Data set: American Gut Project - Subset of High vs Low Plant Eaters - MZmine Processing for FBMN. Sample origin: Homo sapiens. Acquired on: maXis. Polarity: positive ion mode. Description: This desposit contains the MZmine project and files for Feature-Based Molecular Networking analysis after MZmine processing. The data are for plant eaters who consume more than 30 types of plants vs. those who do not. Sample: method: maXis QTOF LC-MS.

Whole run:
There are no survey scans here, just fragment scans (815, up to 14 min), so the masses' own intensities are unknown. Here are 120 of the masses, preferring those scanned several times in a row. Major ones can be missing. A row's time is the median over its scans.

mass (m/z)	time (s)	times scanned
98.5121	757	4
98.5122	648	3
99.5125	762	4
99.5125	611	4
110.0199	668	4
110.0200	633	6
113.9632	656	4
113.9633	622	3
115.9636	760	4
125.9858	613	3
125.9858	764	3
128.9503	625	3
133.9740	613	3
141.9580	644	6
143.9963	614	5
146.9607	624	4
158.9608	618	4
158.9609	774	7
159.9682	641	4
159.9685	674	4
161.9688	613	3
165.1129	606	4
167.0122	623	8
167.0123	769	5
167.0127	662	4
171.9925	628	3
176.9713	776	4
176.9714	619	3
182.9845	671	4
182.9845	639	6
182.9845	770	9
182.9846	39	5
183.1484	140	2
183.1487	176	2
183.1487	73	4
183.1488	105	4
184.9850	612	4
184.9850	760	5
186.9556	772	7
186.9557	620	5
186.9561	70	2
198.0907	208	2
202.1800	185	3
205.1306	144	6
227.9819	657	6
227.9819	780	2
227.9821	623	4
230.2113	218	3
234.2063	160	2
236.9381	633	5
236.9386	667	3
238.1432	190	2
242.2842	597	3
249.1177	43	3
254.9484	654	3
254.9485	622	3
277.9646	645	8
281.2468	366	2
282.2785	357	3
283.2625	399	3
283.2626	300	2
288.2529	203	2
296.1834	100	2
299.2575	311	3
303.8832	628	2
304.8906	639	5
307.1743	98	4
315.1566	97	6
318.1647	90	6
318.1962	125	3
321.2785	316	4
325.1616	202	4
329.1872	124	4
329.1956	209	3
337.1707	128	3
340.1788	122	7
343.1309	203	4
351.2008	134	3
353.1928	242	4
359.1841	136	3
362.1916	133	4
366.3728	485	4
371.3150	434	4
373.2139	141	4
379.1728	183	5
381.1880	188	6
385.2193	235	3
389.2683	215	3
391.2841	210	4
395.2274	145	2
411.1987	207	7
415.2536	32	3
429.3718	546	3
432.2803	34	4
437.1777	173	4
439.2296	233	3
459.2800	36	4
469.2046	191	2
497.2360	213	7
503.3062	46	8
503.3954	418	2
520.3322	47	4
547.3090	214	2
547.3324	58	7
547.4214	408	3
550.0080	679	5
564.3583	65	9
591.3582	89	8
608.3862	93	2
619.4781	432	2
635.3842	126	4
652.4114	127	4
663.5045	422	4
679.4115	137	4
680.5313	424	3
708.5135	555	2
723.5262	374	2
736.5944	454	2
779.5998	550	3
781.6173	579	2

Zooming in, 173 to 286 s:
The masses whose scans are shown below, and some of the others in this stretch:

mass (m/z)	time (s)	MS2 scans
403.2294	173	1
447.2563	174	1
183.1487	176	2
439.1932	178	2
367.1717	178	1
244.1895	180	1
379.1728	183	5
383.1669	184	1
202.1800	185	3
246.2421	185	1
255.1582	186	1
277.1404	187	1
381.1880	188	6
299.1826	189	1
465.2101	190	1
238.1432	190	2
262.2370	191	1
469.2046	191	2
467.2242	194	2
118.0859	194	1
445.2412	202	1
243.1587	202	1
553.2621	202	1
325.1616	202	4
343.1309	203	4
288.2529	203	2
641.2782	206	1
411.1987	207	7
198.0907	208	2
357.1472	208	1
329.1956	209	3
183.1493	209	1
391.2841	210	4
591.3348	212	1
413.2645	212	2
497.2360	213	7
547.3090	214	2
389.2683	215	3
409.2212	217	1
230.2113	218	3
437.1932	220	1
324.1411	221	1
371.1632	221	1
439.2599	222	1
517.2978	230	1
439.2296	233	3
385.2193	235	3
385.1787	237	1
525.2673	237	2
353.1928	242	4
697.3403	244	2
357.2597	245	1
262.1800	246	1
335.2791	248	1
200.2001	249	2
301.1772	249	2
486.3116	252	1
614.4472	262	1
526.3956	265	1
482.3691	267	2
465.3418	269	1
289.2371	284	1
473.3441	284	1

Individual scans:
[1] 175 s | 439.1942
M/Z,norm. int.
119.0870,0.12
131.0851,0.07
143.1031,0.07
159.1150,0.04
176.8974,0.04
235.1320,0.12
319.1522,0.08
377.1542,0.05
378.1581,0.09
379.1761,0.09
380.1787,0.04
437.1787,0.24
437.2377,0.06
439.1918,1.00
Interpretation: Tentative composition C20H32NaO9+. A better scan would help confirm this.

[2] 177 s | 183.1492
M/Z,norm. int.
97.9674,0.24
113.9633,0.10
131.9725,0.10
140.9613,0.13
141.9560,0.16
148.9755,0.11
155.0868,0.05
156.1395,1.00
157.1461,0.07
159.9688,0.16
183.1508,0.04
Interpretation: The ion is C10H19N2O+. A better scan would help confirm this.

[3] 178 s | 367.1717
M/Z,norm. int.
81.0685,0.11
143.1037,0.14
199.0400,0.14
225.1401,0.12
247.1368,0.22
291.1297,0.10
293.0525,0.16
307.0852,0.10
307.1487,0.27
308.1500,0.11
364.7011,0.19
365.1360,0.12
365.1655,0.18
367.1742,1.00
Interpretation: Tentative composition C17H28NaO7+. A better scan would help confirm this.

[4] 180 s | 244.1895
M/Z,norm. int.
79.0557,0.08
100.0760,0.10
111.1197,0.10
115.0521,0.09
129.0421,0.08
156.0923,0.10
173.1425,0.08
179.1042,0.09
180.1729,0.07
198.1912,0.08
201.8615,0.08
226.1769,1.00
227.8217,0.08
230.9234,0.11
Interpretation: The ion is C13H26NO3+. A better scan would help confirm this.

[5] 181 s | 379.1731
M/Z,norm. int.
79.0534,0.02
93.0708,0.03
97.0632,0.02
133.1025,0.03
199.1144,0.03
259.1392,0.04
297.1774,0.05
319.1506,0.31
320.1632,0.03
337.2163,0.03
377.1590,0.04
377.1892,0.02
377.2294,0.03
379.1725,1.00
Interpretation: Tentative composition C18H28NaO7+.
Fragment ions:
79.0534 C6H7+
319.1506 C16H24NaO5+ loss of C2H4O2
379.1725 C18H28NaO7+ precursor

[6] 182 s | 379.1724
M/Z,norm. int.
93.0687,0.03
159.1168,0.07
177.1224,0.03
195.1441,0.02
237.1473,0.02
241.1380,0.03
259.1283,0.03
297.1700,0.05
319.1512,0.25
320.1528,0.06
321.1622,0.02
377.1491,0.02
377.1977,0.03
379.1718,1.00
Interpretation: Tentative composition C18H28NaO7+.
Fragment ions:
93.0687 C7H9+
159.1168 C12H15+
237.1473 C14H21O3+
259.1283 C14H20NaO3+
297.1700 C16H25O5+ loss of C2H3NaO2
319.1512 C16H24NaO5+ loss of C2H4O2
379.1718 C18H28NaO7+ precursor

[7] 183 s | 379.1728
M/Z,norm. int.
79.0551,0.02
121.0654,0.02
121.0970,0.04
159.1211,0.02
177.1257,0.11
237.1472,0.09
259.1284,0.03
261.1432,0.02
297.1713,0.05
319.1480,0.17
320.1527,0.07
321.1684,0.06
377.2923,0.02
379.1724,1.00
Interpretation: Tentative composition C18H28NaO7+.

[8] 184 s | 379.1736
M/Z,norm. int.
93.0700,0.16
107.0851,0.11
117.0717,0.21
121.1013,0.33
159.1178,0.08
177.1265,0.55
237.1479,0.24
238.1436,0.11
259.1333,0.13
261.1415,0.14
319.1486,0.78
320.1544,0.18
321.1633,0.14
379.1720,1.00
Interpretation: Likely formula C18H28O7 ([M+Na]+, ion C18H28NaO7+).

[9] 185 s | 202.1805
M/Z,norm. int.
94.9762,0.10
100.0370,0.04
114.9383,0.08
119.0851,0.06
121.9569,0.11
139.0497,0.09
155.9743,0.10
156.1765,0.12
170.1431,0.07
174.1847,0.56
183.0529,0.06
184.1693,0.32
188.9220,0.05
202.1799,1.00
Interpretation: Likely formula C11H23NO2 ([M+H]+, ion C11H24NO2+).
Structure candidates for C11H23NO2 [M+H]+, most likely first:
11-aminoundecanoicacid, NCCCCCCCCCCC(=O)O: 13%
other: 87%
Fragment ions:
174.1847 C10H24NO+ loss of CO
184.1693 C11H22NO+ loss of H2O
202.1799 C11H24NO2+ precursor

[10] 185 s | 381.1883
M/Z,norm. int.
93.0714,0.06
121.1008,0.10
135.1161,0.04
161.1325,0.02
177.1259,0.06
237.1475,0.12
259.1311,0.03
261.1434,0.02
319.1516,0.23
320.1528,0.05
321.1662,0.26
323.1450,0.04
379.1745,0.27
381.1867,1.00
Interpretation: Likely formula C18H30O7 ([M+Na]+, ion C18H30NaO7+).
Structure candidates for C18H30O7 [M+Na]+, most likely first:
2-[6-(2,4-diacetyloxybutyl)-3-methyloxan-2-yl]ethyl acetate, CC(=O)OCCC(CC1CCC(C)C(CCOC(C)=O)O1)OC(C)=O: 16%
other: 84%
Fragment ions:
121.1008 C9H13+
135.1161 C10H15+
161.1325 C12H17+
237.1475 C14H21O3+
321.1662 C16H26NaO5+ loss of C2H4O2
323.1450 C15H24NaO6+ loss of C3H6O
381.1867 C18H30NaO7+ precursor

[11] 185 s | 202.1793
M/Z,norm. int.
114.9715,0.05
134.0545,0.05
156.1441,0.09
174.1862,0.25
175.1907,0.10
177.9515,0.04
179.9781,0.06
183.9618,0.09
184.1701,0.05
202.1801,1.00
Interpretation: Tentative composition C11H24NO2+.

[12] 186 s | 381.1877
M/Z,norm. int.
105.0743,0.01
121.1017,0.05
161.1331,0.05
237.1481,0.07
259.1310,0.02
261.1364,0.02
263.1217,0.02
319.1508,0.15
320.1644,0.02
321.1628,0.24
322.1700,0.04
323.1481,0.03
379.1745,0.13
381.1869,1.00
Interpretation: Tentative composition C18H30NaO7+. A better scan would help confirm this.

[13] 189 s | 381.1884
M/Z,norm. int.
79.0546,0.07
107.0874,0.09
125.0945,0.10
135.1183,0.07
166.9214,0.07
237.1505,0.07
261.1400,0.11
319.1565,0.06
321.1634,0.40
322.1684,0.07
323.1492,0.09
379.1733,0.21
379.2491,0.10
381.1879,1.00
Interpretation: Tentative composition C18H30NaO7+.

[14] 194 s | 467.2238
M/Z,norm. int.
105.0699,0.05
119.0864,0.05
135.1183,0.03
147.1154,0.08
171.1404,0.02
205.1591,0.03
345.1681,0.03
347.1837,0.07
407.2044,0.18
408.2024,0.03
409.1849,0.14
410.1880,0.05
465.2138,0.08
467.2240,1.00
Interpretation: Tentative composition C22H36NaO9+. A better scan would help confirm this.

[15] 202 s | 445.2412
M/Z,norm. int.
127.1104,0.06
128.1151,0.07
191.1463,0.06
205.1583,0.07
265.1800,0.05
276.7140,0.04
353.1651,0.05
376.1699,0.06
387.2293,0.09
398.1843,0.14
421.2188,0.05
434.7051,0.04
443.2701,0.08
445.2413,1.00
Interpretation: Tentative composition C20H38NaO9+. A better scan would help confirm this.

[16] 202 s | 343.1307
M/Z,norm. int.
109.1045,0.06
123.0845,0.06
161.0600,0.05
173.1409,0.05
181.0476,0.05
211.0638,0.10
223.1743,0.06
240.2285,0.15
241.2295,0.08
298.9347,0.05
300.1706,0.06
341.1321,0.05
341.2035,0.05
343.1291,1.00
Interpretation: No annotation.

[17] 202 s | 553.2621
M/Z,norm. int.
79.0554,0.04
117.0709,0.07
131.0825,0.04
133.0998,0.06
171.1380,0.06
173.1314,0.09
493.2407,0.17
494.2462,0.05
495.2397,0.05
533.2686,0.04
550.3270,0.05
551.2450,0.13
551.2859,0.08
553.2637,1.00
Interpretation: Tentative composition C26H42NaO11+.

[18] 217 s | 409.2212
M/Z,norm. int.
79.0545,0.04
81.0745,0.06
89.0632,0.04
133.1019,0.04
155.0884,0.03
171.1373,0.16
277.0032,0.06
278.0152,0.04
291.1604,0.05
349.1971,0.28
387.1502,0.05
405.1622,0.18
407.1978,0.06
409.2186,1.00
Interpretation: No annotation.

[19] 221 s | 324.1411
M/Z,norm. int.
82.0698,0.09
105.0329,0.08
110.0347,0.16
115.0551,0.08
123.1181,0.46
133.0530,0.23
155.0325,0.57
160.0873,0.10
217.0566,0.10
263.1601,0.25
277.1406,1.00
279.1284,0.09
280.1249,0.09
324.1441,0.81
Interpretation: No annotation.

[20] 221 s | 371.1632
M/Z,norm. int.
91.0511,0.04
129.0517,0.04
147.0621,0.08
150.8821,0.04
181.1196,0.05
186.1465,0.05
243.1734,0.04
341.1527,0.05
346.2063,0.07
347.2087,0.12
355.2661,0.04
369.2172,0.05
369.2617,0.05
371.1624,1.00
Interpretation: Neutral losses: CH2O to 341.1527.

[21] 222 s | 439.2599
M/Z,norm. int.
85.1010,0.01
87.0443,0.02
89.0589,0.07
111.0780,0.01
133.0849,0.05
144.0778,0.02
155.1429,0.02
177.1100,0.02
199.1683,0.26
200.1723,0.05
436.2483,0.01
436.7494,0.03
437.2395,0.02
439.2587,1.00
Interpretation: No annotation.

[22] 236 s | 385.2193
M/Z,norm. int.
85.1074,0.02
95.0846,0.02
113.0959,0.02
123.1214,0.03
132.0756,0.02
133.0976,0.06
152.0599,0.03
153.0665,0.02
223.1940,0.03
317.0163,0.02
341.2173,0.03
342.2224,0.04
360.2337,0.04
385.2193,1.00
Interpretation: Not annotated.

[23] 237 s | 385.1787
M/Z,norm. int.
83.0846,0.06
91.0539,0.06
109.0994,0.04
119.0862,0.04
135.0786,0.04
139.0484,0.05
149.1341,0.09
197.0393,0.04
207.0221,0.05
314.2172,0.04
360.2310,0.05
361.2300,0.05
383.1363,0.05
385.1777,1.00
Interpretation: Unassigned.

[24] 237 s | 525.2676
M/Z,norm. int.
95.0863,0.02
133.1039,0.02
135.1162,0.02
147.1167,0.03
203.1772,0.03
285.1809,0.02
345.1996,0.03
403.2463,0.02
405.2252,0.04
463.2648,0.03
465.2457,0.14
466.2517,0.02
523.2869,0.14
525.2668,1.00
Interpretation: Neutral losses: C2H4O2 to 465.2457.

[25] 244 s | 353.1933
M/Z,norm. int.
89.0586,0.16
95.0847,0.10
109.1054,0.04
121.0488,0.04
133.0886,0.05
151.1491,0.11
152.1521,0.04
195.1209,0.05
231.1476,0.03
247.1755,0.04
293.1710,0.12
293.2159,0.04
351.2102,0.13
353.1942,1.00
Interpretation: Tentative composition C17H30NaO6+.

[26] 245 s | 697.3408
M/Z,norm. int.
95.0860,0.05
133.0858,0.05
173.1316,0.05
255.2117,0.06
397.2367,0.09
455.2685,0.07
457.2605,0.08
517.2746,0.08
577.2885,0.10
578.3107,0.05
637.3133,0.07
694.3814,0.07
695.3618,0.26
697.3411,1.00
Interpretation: Neutral losses: C6H12O6 to 517.2746.

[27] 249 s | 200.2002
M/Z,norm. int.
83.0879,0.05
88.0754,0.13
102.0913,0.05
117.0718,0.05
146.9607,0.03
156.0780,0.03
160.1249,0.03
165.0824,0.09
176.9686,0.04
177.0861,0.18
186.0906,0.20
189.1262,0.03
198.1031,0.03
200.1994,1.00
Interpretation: Likely formula C12H25NO ([M+H]+, ion C12H26NO+).

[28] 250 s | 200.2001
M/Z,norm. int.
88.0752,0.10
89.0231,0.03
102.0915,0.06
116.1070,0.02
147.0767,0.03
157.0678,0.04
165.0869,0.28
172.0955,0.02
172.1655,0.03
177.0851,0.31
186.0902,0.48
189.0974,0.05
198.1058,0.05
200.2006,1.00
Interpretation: Likely formula C12H25NO ([M+H]+, ion C12H26NO+). Some main peaks are unassigned, so the spectrum may be mixed.

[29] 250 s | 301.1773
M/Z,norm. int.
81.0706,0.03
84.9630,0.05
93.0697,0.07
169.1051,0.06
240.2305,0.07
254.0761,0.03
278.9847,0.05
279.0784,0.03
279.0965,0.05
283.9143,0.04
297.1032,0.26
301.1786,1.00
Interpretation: Unassigned.

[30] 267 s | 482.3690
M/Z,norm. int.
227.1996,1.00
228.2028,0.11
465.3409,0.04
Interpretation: [M+NH4]+ of C24H48O8; probably CCCCCCCCCCCC(=O)OCCOCCOCCOCCOCCOCCO or a near isomer. Class: Fatty Acyls.
Fragment ions:
227.1996 C14H27O2+
465.3409 C24H49O8+ loss of NH3

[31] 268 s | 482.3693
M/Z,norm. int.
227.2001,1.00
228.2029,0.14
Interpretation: [M+NH4]+ of C24H48O8; probably CCCCCCCCCCCC(=O)OCCOCCOCCOCCOCCOCCO or a near isomer. Class: Fatty Acyls.
Fragment ions:
227.2001 C14H27O2+

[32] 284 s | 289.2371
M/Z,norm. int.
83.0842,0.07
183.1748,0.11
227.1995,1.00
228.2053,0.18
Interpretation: Likely formula C16H32O4 ([M+H]+, ion C16H33O4+). A better scan would help confirm this.
Structure candidates for C16H32O4 [M+H]+, most likely first:
Diethylene glycol monolaurate, CCCCCCCCCCCC(=O)OCCOCCO: 32%
2-(1-hydroxyethoxy)ethyl 2-ethyl-5,6,6-trimethylheptanoate, CCC(CCC(C)C(C)(C)C)C(=O)OCCOC(C)O: 6%
other: 62%
Fragment ions:
183.1748 C12H23O+
227.1995 C14H27O2+ loss of C2H6O2

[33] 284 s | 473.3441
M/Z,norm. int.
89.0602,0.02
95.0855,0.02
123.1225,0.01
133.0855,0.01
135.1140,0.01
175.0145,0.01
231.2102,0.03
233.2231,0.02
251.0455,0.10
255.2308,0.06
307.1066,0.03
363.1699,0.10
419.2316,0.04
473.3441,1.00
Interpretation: Tentative composition C24H50NaO7+. This ion alone may not settle the call.

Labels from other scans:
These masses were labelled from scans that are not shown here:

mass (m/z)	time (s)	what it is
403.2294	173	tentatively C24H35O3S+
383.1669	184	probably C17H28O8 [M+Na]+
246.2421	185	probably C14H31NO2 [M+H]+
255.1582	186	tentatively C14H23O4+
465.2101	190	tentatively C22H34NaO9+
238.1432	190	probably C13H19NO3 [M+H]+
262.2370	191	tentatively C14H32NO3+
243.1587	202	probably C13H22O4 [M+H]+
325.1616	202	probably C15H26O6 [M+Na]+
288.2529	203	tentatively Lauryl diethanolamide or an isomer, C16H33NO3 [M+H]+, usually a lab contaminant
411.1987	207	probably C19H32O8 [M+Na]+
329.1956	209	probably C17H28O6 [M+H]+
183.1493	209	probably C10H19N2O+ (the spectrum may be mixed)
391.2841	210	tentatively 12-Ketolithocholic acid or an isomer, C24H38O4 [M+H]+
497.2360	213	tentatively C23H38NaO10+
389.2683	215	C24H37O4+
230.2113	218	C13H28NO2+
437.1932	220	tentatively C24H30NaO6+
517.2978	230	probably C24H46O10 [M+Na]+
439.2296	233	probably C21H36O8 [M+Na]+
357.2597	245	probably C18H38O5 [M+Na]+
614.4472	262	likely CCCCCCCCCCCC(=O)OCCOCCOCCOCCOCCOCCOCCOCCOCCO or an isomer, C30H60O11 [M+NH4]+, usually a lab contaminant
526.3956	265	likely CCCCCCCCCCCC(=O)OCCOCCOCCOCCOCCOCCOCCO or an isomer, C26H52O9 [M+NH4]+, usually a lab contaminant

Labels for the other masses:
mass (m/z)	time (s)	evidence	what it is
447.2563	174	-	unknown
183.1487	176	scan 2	probably C10H19N2O+
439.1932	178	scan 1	tentatively C20H32NaO9+
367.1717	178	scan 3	tentatively C17H28NaO7+
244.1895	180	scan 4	probably C13H26NO3+
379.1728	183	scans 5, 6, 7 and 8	probably C18H28O7 [M+Na]+
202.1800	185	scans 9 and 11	probably C11H23NO2 [M+H]+
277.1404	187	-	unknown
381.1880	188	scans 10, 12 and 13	probably C18H30O7 [M+Na]+
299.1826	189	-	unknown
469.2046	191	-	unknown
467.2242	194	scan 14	tentatively C22H36NaO9+
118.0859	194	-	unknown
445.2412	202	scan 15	tentatively C20H38NaO9+
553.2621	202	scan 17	tentatively C26H42NaO11+
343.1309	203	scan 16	unknown
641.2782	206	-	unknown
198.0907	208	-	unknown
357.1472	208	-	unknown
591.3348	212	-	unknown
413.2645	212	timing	probably [M+Na]+ of the molecule that gives 391.2841 (tentatively 12-Ketolithocholic acid or an isomer)
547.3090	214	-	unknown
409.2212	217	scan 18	unknown
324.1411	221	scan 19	unknown
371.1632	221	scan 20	unknown
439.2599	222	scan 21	unknown
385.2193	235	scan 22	unknown
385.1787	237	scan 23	unknown
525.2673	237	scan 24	unknown
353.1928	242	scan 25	tentatively C17H30NaO6+
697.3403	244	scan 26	unknown
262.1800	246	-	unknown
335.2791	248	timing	probably [M+H]+ of the molecule that gives 357.2597 (C18H38O5)
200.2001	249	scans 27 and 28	probably C12H25NO [M+H]+
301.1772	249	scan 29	unknown
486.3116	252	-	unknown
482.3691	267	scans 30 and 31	likely CCCCCCCCCCCC(=O)OCCOCCOCCOCCOCCOCCO or an isomer, C24H48O8 [M+NH4]+, usually a lab contaminant
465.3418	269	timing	probably [M+H]+ of the molecule that gives 482.3691 (likely CCCCCCCCCCCC(=O)OCCOCCOCCOCCOCCOCCO or an isomer), usually a lab contaminant
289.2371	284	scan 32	probably C16H32O4 [M+H]+
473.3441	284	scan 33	tentatively C24H50NaO7+

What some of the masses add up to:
- At 210 s, 2 masses probably come from one molecule, tentatively 12-Ketolithocholic acid or an isomer (C24H38O4): 391.2841 [M+H]+ and 413.2645 [M+Na]+.
- At 245 s, 2 masses probably come from one molecule, C18H38O5: 357.2597 [M+Na]+ and 335.2791 [M+H]+.
- At 267 s, 2 masses probably come from one molecule, likely CCCCCCCCCCCC(=O)OCCOCCOCCOCCOCCOCCO or an isomer (C24H48O8), usually a lab contaminant: 482.3691 [M+NH4]+ and 465.3418 [M+H]+.